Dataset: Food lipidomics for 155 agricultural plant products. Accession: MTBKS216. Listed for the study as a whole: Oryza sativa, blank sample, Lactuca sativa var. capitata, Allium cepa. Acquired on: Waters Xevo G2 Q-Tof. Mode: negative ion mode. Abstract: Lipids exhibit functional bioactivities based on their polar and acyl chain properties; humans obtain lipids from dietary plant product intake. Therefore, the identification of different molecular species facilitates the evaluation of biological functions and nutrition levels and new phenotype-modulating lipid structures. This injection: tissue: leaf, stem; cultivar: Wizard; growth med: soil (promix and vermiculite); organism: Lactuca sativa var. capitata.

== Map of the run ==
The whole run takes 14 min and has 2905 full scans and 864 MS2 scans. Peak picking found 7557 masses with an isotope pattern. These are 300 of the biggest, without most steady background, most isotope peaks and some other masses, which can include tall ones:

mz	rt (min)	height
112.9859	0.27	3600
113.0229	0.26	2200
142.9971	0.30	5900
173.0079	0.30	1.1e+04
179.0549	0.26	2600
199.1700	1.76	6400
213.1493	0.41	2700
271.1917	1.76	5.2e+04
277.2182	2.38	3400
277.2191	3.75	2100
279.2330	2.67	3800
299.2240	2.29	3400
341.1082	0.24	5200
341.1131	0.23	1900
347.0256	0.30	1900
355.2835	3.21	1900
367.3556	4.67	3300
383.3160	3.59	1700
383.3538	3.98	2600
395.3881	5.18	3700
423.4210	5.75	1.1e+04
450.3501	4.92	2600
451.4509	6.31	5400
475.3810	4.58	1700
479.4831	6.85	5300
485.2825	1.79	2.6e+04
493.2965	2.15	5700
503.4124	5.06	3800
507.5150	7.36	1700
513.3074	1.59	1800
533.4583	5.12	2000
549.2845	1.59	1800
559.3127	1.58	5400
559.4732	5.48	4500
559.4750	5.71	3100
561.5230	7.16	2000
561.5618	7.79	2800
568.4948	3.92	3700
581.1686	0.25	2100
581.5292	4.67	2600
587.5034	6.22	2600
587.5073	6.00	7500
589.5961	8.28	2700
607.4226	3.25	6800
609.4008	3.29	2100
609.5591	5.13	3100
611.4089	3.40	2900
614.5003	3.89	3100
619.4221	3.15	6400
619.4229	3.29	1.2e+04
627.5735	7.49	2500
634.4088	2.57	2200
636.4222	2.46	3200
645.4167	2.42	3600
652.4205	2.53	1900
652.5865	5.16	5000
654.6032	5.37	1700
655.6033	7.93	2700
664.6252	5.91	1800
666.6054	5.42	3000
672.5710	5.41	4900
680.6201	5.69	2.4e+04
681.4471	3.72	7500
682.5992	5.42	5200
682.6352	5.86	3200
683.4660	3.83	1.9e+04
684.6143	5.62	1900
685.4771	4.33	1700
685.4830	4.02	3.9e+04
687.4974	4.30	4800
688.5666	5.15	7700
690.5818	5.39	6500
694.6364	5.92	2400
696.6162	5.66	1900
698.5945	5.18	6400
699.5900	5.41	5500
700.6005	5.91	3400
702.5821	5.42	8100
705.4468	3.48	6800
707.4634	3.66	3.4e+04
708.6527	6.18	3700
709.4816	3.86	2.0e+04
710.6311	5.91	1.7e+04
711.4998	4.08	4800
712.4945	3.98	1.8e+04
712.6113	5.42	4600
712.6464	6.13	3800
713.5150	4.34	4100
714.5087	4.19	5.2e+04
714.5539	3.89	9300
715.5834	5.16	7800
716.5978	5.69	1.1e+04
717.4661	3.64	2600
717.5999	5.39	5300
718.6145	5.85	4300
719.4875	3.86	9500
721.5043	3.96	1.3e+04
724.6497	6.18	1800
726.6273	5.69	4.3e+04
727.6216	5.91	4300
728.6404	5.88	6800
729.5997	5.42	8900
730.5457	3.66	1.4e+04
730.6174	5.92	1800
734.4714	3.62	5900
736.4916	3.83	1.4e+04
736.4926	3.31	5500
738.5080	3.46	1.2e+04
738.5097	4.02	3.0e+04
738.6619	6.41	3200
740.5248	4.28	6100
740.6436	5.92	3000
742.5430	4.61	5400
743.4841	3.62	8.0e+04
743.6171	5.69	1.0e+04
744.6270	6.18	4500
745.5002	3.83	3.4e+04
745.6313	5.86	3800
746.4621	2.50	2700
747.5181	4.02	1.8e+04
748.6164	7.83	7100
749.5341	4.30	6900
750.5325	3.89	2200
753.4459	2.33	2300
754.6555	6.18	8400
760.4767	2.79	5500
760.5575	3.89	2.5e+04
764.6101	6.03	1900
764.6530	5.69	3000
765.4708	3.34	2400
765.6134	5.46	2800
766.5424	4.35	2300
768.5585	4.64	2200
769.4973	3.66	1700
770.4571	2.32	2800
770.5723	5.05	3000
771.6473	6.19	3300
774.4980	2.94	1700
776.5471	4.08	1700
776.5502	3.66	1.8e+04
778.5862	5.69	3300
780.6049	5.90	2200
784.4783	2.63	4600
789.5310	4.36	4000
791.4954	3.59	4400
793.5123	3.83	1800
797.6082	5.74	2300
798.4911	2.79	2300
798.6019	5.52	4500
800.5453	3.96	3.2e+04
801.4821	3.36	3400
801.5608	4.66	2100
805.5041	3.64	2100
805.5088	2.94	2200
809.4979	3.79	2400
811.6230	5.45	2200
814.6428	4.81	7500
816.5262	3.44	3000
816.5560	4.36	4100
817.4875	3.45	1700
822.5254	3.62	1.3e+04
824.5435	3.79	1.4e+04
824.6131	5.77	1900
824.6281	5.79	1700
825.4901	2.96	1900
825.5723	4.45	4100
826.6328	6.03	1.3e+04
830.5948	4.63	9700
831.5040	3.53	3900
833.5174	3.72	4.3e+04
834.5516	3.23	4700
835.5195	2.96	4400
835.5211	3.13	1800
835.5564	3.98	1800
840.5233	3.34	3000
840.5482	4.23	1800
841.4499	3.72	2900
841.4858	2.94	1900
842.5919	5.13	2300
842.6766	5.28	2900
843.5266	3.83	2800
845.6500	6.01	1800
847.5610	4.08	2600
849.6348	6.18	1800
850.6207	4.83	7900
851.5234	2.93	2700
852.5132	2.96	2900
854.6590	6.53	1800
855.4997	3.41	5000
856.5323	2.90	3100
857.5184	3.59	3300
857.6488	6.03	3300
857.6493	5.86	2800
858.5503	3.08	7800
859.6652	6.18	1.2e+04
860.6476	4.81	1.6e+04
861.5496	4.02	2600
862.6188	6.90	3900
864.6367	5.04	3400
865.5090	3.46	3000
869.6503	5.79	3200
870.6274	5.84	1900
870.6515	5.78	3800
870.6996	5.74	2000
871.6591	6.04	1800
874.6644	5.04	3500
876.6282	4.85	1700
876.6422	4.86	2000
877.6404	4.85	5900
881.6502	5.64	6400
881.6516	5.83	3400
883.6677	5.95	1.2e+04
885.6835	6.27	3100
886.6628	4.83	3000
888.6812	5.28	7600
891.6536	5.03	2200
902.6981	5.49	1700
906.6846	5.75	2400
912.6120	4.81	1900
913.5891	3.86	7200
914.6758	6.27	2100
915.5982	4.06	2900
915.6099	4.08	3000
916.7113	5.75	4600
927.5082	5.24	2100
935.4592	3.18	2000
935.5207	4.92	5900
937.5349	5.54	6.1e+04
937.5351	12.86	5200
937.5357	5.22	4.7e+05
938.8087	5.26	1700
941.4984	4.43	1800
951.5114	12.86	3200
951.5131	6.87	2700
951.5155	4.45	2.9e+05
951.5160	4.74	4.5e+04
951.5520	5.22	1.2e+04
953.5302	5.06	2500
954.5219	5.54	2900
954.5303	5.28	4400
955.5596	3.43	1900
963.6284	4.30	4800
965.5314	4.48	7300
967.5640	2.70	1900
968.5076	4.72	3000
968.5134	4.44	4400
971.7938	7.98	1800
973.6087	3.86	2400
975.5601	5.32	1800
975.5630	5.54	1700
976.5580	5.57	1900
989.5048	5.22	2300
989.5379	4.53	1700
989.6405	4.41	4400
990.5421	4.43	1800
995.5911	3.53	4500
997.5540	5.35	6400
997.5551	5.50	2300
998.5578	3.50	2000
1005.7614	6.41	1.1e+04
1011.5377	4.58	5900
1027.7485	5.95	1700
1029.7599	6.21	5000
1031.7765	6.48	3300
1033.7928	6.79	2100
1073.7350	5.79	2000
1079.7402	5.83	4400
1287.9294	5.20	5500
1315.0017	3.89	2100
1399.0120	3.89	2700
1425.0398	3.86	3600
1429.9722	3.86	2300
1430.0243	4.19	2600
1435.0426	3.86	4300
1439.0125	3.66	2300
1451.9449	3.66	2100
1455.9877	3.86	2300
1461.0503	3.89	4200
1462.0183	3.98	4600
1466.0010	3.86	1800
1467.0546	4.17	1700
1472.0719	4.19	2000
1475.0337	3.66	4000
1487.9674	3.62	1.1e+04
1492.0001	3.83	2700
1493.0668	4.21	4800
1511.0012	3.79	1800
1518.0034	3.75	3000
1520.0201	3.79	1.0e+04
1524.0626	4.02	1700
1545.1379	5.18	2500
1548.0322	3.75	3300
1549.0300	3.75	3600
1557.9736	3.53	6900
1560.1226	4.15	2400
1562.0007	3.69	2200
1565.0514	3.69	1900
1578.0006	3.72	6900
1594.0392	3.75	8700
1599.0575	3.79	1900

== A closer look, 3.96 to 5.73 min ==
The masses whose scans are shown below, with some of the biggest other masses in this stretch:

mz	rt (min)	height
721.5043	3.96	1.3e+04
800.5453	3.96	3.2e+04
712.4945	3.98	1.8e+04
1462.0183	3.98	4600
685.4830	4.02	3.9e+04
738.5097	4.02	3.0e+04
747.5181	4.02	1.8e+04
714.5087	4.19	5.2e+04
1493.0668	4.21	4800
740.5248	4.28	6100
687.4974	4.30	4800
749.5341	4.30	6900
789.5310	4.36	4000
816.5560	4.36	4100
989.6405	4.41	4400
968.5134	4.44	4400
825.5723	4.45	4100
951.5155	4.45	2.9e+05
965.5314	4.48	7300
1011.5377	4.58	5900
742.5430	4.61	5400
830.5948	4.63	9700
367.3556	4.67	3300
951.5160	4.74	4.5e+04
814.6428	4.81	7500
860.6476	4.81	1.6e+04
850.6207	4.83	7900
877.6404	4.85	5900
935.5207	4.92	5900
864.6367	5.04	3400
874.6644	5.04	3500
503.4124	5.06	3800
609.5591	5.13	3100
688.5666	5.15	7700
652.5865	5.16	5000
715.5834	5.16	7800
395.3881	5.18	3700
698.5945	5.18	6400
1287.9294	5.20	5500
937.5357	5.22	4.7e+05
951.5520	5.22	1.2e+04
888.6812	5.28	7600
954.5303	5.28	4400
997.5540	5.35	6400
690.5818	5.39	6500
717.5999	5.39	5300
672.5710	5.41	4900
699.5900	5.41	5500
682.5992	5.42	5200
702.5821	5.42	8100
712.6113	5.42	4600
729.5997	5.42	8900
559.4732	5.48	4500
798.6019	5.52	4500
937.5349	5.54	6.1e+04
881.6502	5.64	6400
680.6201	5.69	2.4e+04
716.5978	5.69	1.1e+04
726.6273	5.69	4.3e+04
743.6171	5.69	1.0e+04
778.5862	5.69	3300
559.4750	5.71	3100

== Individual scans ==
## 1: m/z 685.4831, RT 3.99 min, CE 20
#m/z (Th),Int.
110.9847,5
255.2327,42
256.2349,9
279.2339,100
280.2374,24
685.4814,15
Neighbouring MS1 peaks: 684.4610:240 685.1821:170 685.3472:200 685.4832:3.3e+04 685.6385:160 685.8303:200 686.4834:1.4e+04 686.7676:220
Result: Ion C38H70O8P-, likely [M-H]- of C38H71O8P; structure open. Likely class: Glycerophospholipids.
Structure candidates for C38H71O8P [M-H]-, most likely first:
CCCCCC=CCC=CCCCCCCCC(=O)OCC(COP(=O)(O)OC)OC(=O)CCCCCCCCCCCCCCC (in silico) (13%)
CCCCCCC=CCCCCCCCC(=O)OCC(COP(=O)(O)OC)OC(=O)CCCCCCCC=CCCCCCCCC (11%)
CCCCCCCC=CCCCCCCCC(=O)OCC(COP(=O)(O)OC)OC(=O)CCCCCCCC=CCCCCCCC (4%)
something else (72%)
Peaks:
m/z 110.9847 CH4O4P-
m/z 255.2327 C16H31O2-
m/z 279.2339 C18H31O2-
m/z 685.4814 C38H70O8P- (precursor)

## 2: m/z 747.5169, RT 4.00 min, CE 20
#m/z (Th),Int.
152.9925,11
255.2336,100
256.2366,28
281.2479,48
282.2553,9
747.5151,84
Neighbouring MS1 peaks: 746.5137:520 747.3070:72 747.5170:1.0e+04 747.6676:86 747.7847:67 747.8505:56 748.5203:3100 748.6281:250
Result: Best ion formula, uncertain: C40H76O10P-.
Peaks:
m/z 255.2336 C16H31O2-
m/z 281.2479 C18H33O2-
m/z 747.5151 C40H76O10P- (precursor)

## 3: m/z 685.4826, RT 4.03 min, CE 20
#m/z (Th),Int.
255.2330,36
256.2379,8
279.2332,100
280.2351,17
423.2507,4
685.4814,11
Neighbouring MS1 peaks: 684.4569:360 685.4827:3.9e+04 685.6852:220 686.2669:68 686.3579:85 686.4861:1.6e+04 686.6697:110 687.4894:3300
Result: Ion C38H70O8P-, likely [M-H]- of C38H71O8P; structure open. Likely class: Glycerophospholipids.
Structure candidates for C38H71O8P [M-H]-, most likely first:
CCCCCC=CCC=CCCCCCCCC(=O)OCC(COP(=O)(O)OC)OC(=O)CCCCCCCCCCCCCCC (in silico) (13%)
CCCCCCC=CCCCCCCCC(=O)OCC(COP(=O)(O)OC)OC(=O)CCCCCCCC=CCCCCCCCC (11%)
CCCCCCCC=CCCCCCCCC(=O)OCC(COP(=O)(O)OC)OC(=O)CCCCCCCC=CCCCCCCC (4%)
something else (72%)
Peaks:
m/z 255.2330 C16H31O2-
m/z 279.2332 C18H31O2-
m/z 423.2507 C20H40O7P-
m/z 685.4814 C38H70O8P- (precursor)

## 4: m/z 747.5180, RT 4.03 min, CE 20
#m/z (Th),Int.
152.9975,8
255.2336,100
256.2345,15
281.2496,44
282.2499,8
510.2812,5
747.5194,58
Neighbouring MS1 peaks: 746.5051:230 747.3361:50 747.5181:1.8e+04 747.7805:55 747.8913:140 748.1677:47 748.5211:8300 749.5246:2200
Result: Level 3: PG 16:0_18:1 | C40H77O10P | [M-H]-.
Peaks:
m/z 255.2336 C16H31O2-
m/z 281.2496 C18H33O2-
m/z 747.5194 C40H76O10P- (precursor)

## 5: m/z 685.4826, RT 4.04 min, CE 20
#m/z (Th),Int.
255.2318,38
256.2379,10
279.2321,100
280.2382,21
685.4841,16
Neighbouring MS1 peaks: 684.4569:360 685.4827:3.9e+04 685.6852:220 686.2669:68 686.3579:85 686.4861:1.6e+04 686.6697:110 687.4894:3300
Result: Ion C38H70O8P-, likely [M-H]- of C38H71O8P; structure open. Likely class: Glycerophospholipids.
Structure candidates for C38H71O8P [M-H]-, most likely first:
CCCCCC=CCC=CCCCCCCCC(=O)OCC(COP(=O)(O)OC)OC(=O)CCCCCCCCCCCCCCC (in silico) (13%)
CCCCCCC=CCCCCCCCC(=O)OCC(COP(=O)(O)OC)OC(=O)CCCCCCCC=CCCCCCCCC (11%)
CCCCCCCC=CCCCCCCCC(=O)OCC(COP(=O)(O)OC)OC(=O)CCCCCCCC=CCCCCCCC (4%)
something else (72%)
Peaks:
m/z 255.2318 C16H31O2-
m/z 279.2321 C18H31O2-
m/z 685.4841 C38H70O8P- (precursor)

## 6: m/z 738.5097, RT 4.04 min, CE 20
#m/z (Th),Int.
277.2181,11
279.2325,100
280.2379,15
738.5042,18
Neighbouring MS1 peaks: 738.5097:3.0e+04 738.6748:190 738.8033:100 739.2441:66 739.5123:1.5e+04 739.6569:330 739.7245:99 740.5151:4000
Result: Level 3: PE 18:2_18:2 | C41H74NO8P | [M-H]-.
Peaks:
m/z 277.2181 C18H29O2-
m/z 279.2325 C18H31O2-
m/z 738.5042 C41H73NO8P- (precursor)

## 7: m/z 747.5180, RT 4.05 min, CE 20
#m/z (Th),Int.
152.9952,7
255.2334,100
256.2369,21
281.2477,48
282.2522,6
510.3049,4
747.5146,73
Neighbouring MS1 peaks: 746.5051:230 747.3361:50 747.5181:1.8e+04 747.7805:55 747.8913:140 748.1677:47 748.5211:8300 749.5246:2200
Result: Fragments are those of a phosphatidylglycerol (or its isomer BMP). Mass fits PG 16:0_18:1, C40H77O10P, as [M-H]-.
Peaks:
m/z 152.9952 C3H6O5P-
m/z 255.2334 C16H31O2-
m/z 281.2477 C18H33O2-
m/z 747.5146 C40H76O10P- (precursor)

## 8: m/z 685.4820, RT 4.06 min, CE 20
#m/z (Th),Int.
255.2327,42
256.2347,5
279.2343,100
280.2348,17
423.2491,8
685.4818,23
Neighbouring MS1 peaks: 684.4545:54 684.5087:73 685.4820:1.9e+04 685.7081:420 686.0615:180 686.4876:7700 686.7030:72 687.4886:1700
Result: Ion C38H70O8P-, likely [M-H]- of C38H71O8P; structure open. Likely class: Glycerophospholipids.
Structure candidates for C38H71O8P [M-H]-, most likely first:
CCCCCC=CCC=CCCCCCCCC(=O)OCC(COP(=O)(O)OC)OC(=O)CCCCCCCCCCCCCCC (in silico) (13%)
CCCCCCC=CCCCCCCCC(=O)OCC(COP(=O)(O)OC)OC(=O)CCCCCCCC=CCCCCCCCC (11%)
CCCCCCCC=CCCCCCCCC(=O)OCC(COP(=O)(O)OC)OC(=O)CCCCCCCC=CCCCCCCC (4%)
something else (72%)
Peaks:
m/z 255.2327 C16H31O2-
m/z 279.2343 C18H31O2-
m/z 423.2491 C20H40O7P-
m/z 685.4818 C38H70O8P- (precursor)

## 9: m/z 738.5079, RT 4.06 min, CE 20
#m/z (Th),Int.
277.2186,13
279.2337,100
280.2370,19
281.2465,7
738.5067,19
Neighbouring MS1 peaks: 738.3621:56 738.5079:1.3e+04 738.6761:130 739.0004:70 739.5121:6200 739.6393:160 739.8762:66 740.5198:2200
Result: Ion C41H73NO8P-, likely [M-H]- of C41H74NO8P; structure open. Likely class: Glycerophospholipids.
Peaks:
m/z 277.2186 C18H29O2-
m/z 279.2337 C18H31O2-
m/z 281.2465 C18H33O2-
m/z 738.5067 C41H73NO8P- (precursor)

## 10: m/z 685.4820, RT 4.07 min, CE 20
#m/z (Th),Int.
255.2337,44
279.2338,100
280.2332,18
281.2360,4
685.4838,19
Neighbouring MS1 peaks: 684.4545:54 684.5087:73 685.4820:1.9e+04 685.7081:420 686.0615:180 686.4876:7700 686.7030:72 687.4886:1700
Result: Ion C38H70O8P-, likely [M-H]- of C38H71O8P; structure open. Likely class: Glycerophospholipids.
Structure candidates for C38H71O8P [M-H]-, most likely first:
CCCCCC=CCC=CCCCCCCCC(=O)OCC(COP(=O)(O)OC)OC(=O)CCCCCCCCCCCCCCC (in silico) (13%)
CCCCCCC=CCCCCCCCC(=O)OCC(COP(=O)(O)OC)OC(=O)CCCCCCCC=CCCCCCCCC (11%)
CCCCCCCC=CCCCCCCCC(=O)OCC(COP(=O)(O)OC)OC(=O)CCCCCCCC=CCCCCCCC (4%)
something else (72%)
Peaks:
m/z 255.2337 C16H31O2-
m/z 279.2338 C18H31O2-
m/z 685.4838 C38H70O8P- (precursor)

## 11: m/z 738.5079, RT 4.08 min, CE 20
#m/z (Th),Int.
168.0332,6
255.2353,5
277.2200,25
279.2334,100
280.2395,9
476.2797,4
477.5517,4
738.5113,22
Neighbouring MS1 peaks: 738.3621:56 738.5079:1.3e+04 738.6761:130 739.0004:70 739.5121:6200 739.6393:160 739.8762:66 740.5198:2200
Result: Level 3: PE 18:2_18:2 | C41H74NO8P | [M-H]-. Chain lengths come from the fragments; sn-positions and double-bond positions are open.
Peaks:
m/z 255.2353 C16H31O2-
m/z 277.2200 C18H29O2-
m/z 279.2334 C18H31O2-
m/z 476.2797 C23H43NO7P-
m/z 738.5113 C41H73NO8P- (precursor)

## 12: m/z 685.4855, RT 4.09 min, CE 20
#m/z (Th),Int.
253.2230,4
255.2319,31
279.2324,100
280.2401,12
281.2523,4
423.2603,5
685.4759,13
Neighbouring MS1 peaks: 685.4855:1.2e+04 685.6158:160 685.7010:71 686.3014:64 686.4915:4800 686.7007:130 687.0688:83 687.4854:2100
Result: Ion C38H70O8P-, likely [M-H]- of C38H71O8P; structure open. Likely class: Glycerophospholipids.
Structure candidates for C38H71O8P [M-H]-, most likely first:
CCCCCC=CCC=CCCCCCCCC(=O)OCC(COP(=O)(O)OC)OC(=O)CCCCCCCCCCCCCCC (in silico) (13%)
CCCCCCC=CCCCCCCCC(=O)OCC(COP(=O)(O)OC)OC(=O)CCCCCCCC=CCCCCCCCC (11%)
CCCCCCCC=CCCCCCCCC(=O)OCC(COP(=O)(O)OC)OC(=O)CCCCCCCC=CCCCCCCC (4%)
something else (72%)
Peaks:
m/z 255.2319 C16H31O2-
m/z 279.2324 C18H31O2-
m/z 685.4759 C38H70O8P- (precursor)

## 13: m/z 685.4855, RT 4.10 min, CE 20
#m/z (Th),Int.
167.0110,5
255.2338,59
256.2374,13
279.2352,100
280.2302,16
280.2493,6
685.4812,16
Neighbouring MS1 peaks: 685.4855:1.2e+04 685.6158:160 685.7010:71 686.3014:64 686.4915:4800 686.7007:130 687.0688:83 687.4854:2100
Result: Ion C38H70O8P-, likely [M-H]- of C38H71O8P; structure open. Likely class: Glycerophospholipids.
Structure candidates for C38H71O8P [M-H]-, most likely first:
CCCCCC=CCC=CCCCCCCCC(=O)OCC(COP(=O)(O)OC)OC(=O)CCCCCCCCCCCCCCC (in silico) (13%)
CCCCCCC=CCCCCCCCC(=O)OCC(COP(=O)(O)OC)OC(=O)CCCCCCCC=CCCCCCCCC (11%)
CCCCCCCC=CCCCCCCCC(=O)OCC(COP(=O)(O)OC)OC(=O)CCCCCCCC=CCCCCCCC (4%)
something else (72%)
Peaks:
m/z 167.0110 C4H8O5P-
m/z 255.2338 C16H31O2-
m/z 279.2352 C18H31O2-
m/z 685.4812 C38H70O8P- (precursor)

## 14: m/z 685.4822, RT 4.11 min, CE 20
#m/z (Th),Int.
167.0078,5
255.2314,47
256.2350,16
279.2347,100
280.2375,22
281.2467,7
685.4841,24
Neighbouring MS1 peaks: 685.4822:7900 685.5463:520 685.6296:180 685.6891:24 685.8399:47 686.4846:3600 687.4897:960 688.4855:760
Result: Ion C38H70O8P-, likely [M-H]- of C38H71O8P; structure open. Likely class: Glycerophospholipids.
Structure candidates for C38H71O8P [M-H]-, most likely first:
CCCCCC=CCC=CCCCCCCCC(=O)OCC(COP(=O)(O)OC)OC(=O)CCCCCCCCCCCCCCC (in silico) (13%)
CCCCCCC=CCCCCCCCC(=O)OCC(COP(=O)(O)OC)OC(=O)CCCCCCCC=CCCCCCCCC (11%)
CCCCCCCC=CCCCCCCCC(=O)OCC(COP(=O)(O)OC)OC(=O)CCCCCCCC=CCCCCCCC (4%)
something else (72%)
Peaks:
m/z 255.2314 C16H31O2-
m/z 279.2347 C18H31O2-
m/z 281.2467 C18H33O2-
m/z 685.4841 C38H70O8P- (precursor)

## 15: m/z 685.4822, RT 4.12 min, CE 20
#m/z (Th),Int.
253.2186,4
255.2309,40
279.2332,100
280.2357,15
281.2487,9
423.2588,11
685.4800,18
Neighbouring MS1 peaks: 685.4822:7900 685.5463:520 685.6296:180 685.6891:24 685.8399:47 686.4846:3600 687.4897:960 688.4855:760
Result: Ion C38H70O8P-, likely [M-H]- of C38H71O8P; structure open. Likely class: Glycerophospholipids.
Structure candidates for C38H71O8P [M-H]-, most likely first:
CCCCCC=CCC=CCCCCCCCC(=O)OCC(COP(=O)(O)OC)OC(=O)CCCCCCCCCCCCCCC (in silico) (13%)
CCCCCCC=CCCCCCCCC(=O)OCC(COP(=O)(O)OC)OC(=O)CCCCCCCC=CCCCCCCCC (11%)
CCCCCCCC=CCCCCCCCC(=O)OCC(COP(=O)(O)OC)OC(=O)CCCCCCCC=CCCCCCCC (4%)
something else (72%)
Peaks:
m/z 253.2186 C16H29O2-
m/z 255.2309 C16H31O2-
m/z 279.2332 C18H31O2-
m/z 281.2487 C18H33O2-
m/z 685.4800 C38H70O8P- (precursor)

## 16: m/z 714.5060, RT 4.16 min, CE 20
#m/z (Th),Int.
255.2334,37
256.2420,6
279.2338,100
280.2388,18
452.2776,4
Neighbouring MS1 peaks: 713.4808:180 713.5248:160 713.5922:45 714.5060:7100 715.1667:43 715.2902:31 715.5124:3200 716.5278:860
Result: Lipid: PE 16:0_18:2 (C39H74NO8P, [M-H]-).
Peaks:
m/z 255.2334 C16H31O2-
m/z 279.2338 C18H31O2-
m/z 452.2776 C21H43NO7P-

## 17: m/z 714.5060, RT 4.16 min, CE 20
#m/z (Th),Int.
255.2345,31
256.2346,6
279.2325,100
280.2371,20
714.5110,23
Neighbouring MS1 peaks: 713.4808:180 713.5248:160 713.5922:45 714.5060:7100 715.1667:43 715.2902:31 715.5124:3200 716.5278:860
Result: phosphatidylethanolamine; PE 16:0_18:2; C39H74NO8P; [M-H]-. Double-bond positions are not determined.
Peaks:
m/z 255.2345 C16H31O2-
m/z 279.2325 C18H31O2-
m/z 714.5110 C39H73NO8P- (precursor)

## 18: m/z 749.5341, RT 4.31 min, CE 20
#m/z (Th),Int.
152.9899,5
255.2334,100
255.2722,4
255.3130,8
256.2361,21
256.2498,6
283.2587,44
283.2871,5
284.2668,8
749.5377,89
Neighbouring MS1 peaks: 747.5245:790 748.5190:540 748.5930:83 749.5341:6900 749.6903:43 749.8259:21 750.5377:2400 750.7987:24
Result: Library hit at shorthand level: PG 34:0 | C40H79O10P | [M-H]-. Class: phosphatidylglycerol (or its isomer BMP).
Peaks:
m/z 255.2334 C16H31O2-
m/z 749.5377 C40H78O10P- (precursor)

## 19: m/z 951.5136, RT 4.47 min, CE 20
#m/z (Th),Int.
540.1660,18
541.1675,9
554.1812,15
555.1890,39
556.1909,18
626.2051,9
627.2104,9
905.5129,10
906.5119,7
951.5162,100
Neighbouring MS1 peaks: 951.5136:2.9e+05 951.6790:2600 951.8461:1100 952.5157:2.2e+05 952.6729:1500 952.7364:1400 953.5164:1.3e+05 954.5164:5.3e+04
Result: Precursor loses CH2O2 to 905.5129.

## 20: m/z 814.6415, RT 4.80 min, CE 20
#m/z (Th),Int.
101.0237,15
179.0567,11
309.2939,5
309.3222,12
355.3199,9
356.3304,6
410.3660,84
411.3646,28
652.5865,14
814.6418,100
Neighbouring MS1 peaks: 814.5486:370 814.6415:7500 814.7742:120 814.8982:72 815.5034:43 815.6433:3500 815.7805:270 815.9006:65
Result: Tentatively the lipid HexCer 40:1;O4 (C46H89NO10, [M-H]-).
Peaks:
m/z 101.0237 C4H5O3-
m/z 179.0567 C6H11O6-
m/z 355.3199 C22H43O3-
m/z 356.3304 C25H42N-
m/z 410.3660 C25H48NO3-
m/z 411.3646 C29H47O-
m/z 652.5865 C40H78NO5-
m/z 814.6418 C46H88NO10- (precursor)

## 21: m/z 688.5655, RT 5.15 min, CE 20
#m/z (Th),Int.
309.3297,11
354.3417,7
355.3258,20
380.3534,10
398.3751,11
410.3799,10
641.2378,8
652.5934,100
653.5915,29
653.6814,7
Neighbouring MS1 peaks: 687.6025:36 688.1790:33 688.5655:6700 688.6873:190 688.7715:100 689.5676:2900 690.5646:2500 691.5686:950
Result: Probably Cer 40:1;O4, C40H79NO5, as [M+Cl]-. Another ion of the same compound would help confirm this.
Peaks:
m/z 380.3534 C24H46NO2-
m/z 652.5934 C40H78NO5- (HCl lost)

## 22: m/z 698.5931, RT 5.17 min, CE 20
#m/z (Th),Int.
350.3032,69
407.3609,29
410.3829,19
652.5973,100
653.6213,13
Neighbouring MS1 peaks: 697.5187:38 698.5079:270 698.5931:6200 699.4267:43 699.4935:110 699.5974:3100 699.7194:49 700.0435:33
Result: Best ion formula, uncertain: C41H80NO7-.

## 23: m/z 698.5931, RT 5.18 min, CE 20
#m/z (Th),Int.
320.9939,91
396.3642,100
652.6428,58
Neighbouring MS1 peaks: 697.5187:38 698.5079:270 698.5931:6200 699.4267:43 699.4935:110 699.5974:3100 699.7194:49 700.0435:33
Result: Composition C41H80NO7-; not identified further. Another ion of the same compound would help confirm this.

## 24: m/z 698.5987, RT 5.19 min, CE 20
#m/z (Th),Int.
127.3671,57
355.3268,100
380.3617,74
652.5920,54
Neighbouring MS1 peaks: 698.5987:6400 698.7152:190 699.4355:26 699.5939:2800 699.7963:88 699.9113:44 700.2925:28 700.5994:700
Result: Composition C41H80NO7-; not identified further. Likely class: Sphingolipids. Another ion of the same compound would help confirm this.
Peaks:
m/z 652.5920 C40H78NO5- (CH2O2 lost)

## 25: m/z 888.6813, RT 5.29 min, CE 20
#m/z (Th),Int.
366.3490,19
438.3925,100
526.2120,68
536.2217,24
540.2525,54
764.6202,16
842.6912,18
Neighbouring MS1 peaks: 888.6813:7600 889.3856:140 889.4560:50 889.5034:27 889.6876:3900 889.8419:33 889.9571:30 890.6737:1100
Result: Best ion formula, uncertain: C49H94NO12-. This scan alone may not settle the call.

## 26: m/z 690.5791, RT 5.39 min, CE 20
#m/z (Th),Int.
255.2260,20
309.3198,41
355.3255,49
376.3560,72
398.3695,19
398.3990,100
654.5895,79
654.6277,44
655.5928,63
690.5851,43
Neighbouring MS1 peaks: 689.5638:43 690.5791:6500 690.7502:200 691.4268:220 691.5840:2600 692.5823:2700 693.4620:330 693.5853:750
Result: Best ion formula, uncertain: C40H81ClNO5-. Another ion of the same compound would help confirm this.

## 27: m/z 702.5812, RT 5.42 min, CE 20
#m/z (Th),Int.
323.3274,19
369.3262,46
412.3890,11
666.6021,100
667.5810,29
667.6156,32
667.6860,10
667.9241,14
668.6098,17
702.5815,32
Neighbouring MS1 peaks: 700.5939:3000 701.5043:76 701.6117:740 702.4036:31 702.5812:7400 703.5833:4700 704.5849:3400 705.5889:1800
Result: Tentatively the lipid Cer 41:1;O4 (C41H81NO5, [M+Cl]-). Another ion of the same compound would help confirm this.
Peaks:
m/z 369.3262 C24H46Cl-
m/z 666.6021 C41H80NO5- (HCl lost)
m/z 702.5815 C41H81ClNO5- (precursor)

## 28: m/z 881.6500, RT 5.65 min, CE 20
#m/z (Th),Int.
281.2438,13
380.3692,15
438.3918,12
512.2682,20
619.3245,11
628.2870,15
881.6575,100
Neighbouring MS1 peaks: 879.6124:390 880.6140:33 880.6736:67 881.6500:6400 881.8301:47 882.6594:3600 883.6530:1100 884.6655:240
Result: Best ion formula, uncertain: C54H89O9-. This scan alone may not settle the call.

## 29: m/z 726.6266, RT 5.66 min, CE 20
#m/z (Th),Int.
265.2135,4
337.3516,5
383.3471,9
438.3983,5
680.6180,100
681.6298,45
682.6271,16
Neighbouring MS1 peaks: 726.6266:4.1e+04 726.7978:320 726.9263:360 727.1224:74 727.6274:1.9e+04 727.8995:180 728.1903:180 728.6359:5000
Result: Lipid Cer 42:1;O4 (C42H83NO5, [M+HCOO]-), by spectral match. Belongs to ceramide.
Peaks:
m/z 438.3983 C27H52NO3-
m/z 680.6180 C42H82NO5- (CH2O2 lost)

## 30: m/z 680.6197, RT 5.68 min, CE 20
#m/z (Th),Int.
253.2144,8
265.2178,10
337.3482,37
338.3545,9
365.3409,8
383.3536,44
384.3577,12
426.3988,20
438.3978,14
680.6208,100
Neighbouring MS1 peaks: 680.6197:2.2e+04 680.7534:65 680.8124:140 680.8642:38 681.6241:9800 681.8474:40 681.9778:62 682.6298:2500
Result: Appears at about the same time as scan 29, and the two masses fit one molecule, C42H83NO5, as [M+HCOO]- there and [M-H]- here. So this ion is probably C42H82NO5-.
Peaks:
m/z 265.2178 C17H29O2-
m/z 337.3482 C23H45O-
m/z 365.3409 C24H45O2-
m/z 383.3536 C24H47O3-
m/z 426.3988 C26H52NO3-
m/z 438.3978 C27H52NO3-
m/z 680.6208 C42H82NO5- (precursor)

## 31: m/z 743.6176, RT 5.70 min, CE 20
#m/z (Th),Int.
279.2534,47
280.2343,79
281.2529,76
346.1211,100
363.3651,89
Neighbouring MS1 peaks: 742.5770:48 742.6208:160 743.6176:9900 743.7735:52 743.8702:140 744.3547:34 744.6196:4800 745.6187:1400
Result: Elutes with scan 29, and together they fit one molecule, C42H83NO5, as [M+HCOO]- there and [M+NO3]- here. From this scan alone: Best ion formula, uncertain: C47H83O6-. This scan alone may not settle the call.

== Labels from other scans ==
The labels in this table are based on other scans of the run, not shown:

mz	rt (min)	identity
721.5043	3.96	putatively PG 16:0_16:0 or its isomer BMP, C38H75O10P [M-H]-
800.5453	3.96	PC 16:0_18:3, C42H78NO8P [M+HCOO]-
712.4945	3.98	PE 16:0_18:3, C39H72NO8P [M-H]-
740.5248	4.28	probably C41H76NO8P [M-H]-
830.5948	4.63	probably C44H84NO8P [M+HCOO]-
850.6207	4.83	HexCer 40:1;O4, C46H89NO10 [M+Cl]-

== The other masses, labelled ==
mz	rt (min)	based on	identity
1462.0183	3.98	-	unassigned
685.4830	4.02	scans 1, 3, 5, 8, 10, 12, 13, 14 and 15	probably C38H71O8P [M-H]-
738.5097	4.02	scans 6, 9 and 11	PE 18:2_18:2, C41H74NO8P [M-H]-
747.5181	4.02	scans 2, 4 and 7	PG 16:0_18:1 or its isomer BMP, C40H77O10P [M-H]-
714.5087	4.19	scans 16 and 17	PE 16:0_18:2, C39H74NO8P [M-H]-
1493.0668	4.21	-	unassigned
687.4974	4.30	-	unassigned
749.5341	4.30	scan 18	putatively PG 34:0 or its isomer BMP, C40H79O10P [M-H]-
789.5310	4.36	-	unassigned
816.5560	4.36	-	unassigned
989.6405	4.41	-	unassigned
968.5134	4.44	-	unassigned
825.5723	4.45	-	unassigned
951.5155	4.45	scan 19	unassigned
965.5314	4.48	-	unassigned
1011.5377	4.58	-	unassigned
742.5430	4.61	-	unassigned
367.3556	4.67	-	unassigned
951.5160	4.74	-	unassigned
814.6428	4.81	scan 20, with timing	probably [M-H]- of the molecule that gives 850.6207 (HexCer 40:1;O4)
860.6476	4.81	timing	probably [M+HCOO]- of the molecule that gives 850.6207 (HexCer 40:1;O4)
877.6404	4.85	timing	probably [M+NO3]- of the molecule that gives 850.6207 (HexCer 40:1;O4)
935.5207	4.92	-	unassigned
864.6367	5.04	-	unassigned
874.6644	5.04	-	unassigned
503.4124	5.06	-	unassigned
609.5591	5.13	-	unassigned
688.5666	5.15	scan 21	likely Cer 40:1;O4, C40H79NO5 [M+Cl]-
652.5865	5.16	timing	probably [M-H]- of the molecule that gives 688.5666 (likely Cer 40:1;O4)
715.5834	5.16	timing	probably [M+NO3]- of the molecule that gives 688.5666 (likely Cer 40:1;O4)
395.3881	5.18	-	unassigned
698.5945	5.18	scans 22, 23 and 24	tentatively C41H80NO7-
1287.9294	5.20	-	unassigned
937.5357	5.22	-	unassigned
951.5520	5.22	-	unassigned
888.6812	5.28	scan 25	tentatively C49H94NO12-
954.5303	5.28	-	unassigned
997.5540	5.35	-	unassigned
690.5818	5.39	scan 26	tentatively C40H81ClNO5-
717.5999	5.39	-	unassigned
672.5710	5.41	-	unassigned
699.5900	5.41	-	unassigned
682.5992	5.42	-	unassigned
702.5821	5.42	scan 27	tentatively Cer 41:1;O4, C41H81NO5 [M+Cl]-
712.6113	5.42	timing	probably [M+HCOO]- of the molecule that gives 702.5821 (tentatively Cer 41:1;O4)
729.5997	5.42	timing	probably [M+NO3]- of the molecule that gives 702.5821 (tentatively Cer 41:1;O4)
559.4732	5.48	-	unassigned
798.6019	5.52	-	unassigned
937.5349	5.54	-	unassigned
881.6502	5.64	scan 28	tentatively C54H89O9-
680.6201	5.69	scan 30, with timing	probably [M-H]- of the molecule that gives 726.6273 (putatively Cer 42:1;O4)
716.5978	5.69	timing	probably [M+Cl]- of the molecule that gives 726.6273 (putatively Cer 42:1;O4)
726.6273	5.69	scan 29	putatively Cer 42:1;O4, C42H83NO5 [M+HCOO]-
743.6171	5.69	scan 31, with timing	tentatively C47H83O6-, though it may just be [M+NO3]- of the molecule that gives 726.6273 (putatively Cer 42:1;O4)
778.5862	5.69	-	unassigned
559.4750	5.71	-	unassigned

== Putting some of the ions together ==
- At 4.83 min, 4 masses probably come from one molecule, HexCer 40:1;O4 (C46H89NO10): 850.6207 [M+Cl]-, 814.6428 [M-H]-, 860.6476 [M+HCOO]- and 877.6404 [M+NO3]-.
- At 5.15 min, 3 masses probably come from one molecule, likely Cer 40:1;O4 (C40H79NO5): 688.5666 [M+Cl]-, 652.5865 [M-H]- and 715.5834 [M+NO3]-.
- At 5.42 min, 3 masses probably come from one molecule, tentatively Cer 41:1;O4 (C41H81NO5): 702.5821 [M+Cl]-, 712.6113 [M+HCOO]- and 729.5997 [M+NO3]-.
- At 5.69 min, 3 masses probably come from one molecule, putatively Cer 42:1;O4 (C42H83NO5): 726.6273 [M+HCOO]-, 680.6201 [M-H]- and 716.5978 [M+Cl]-.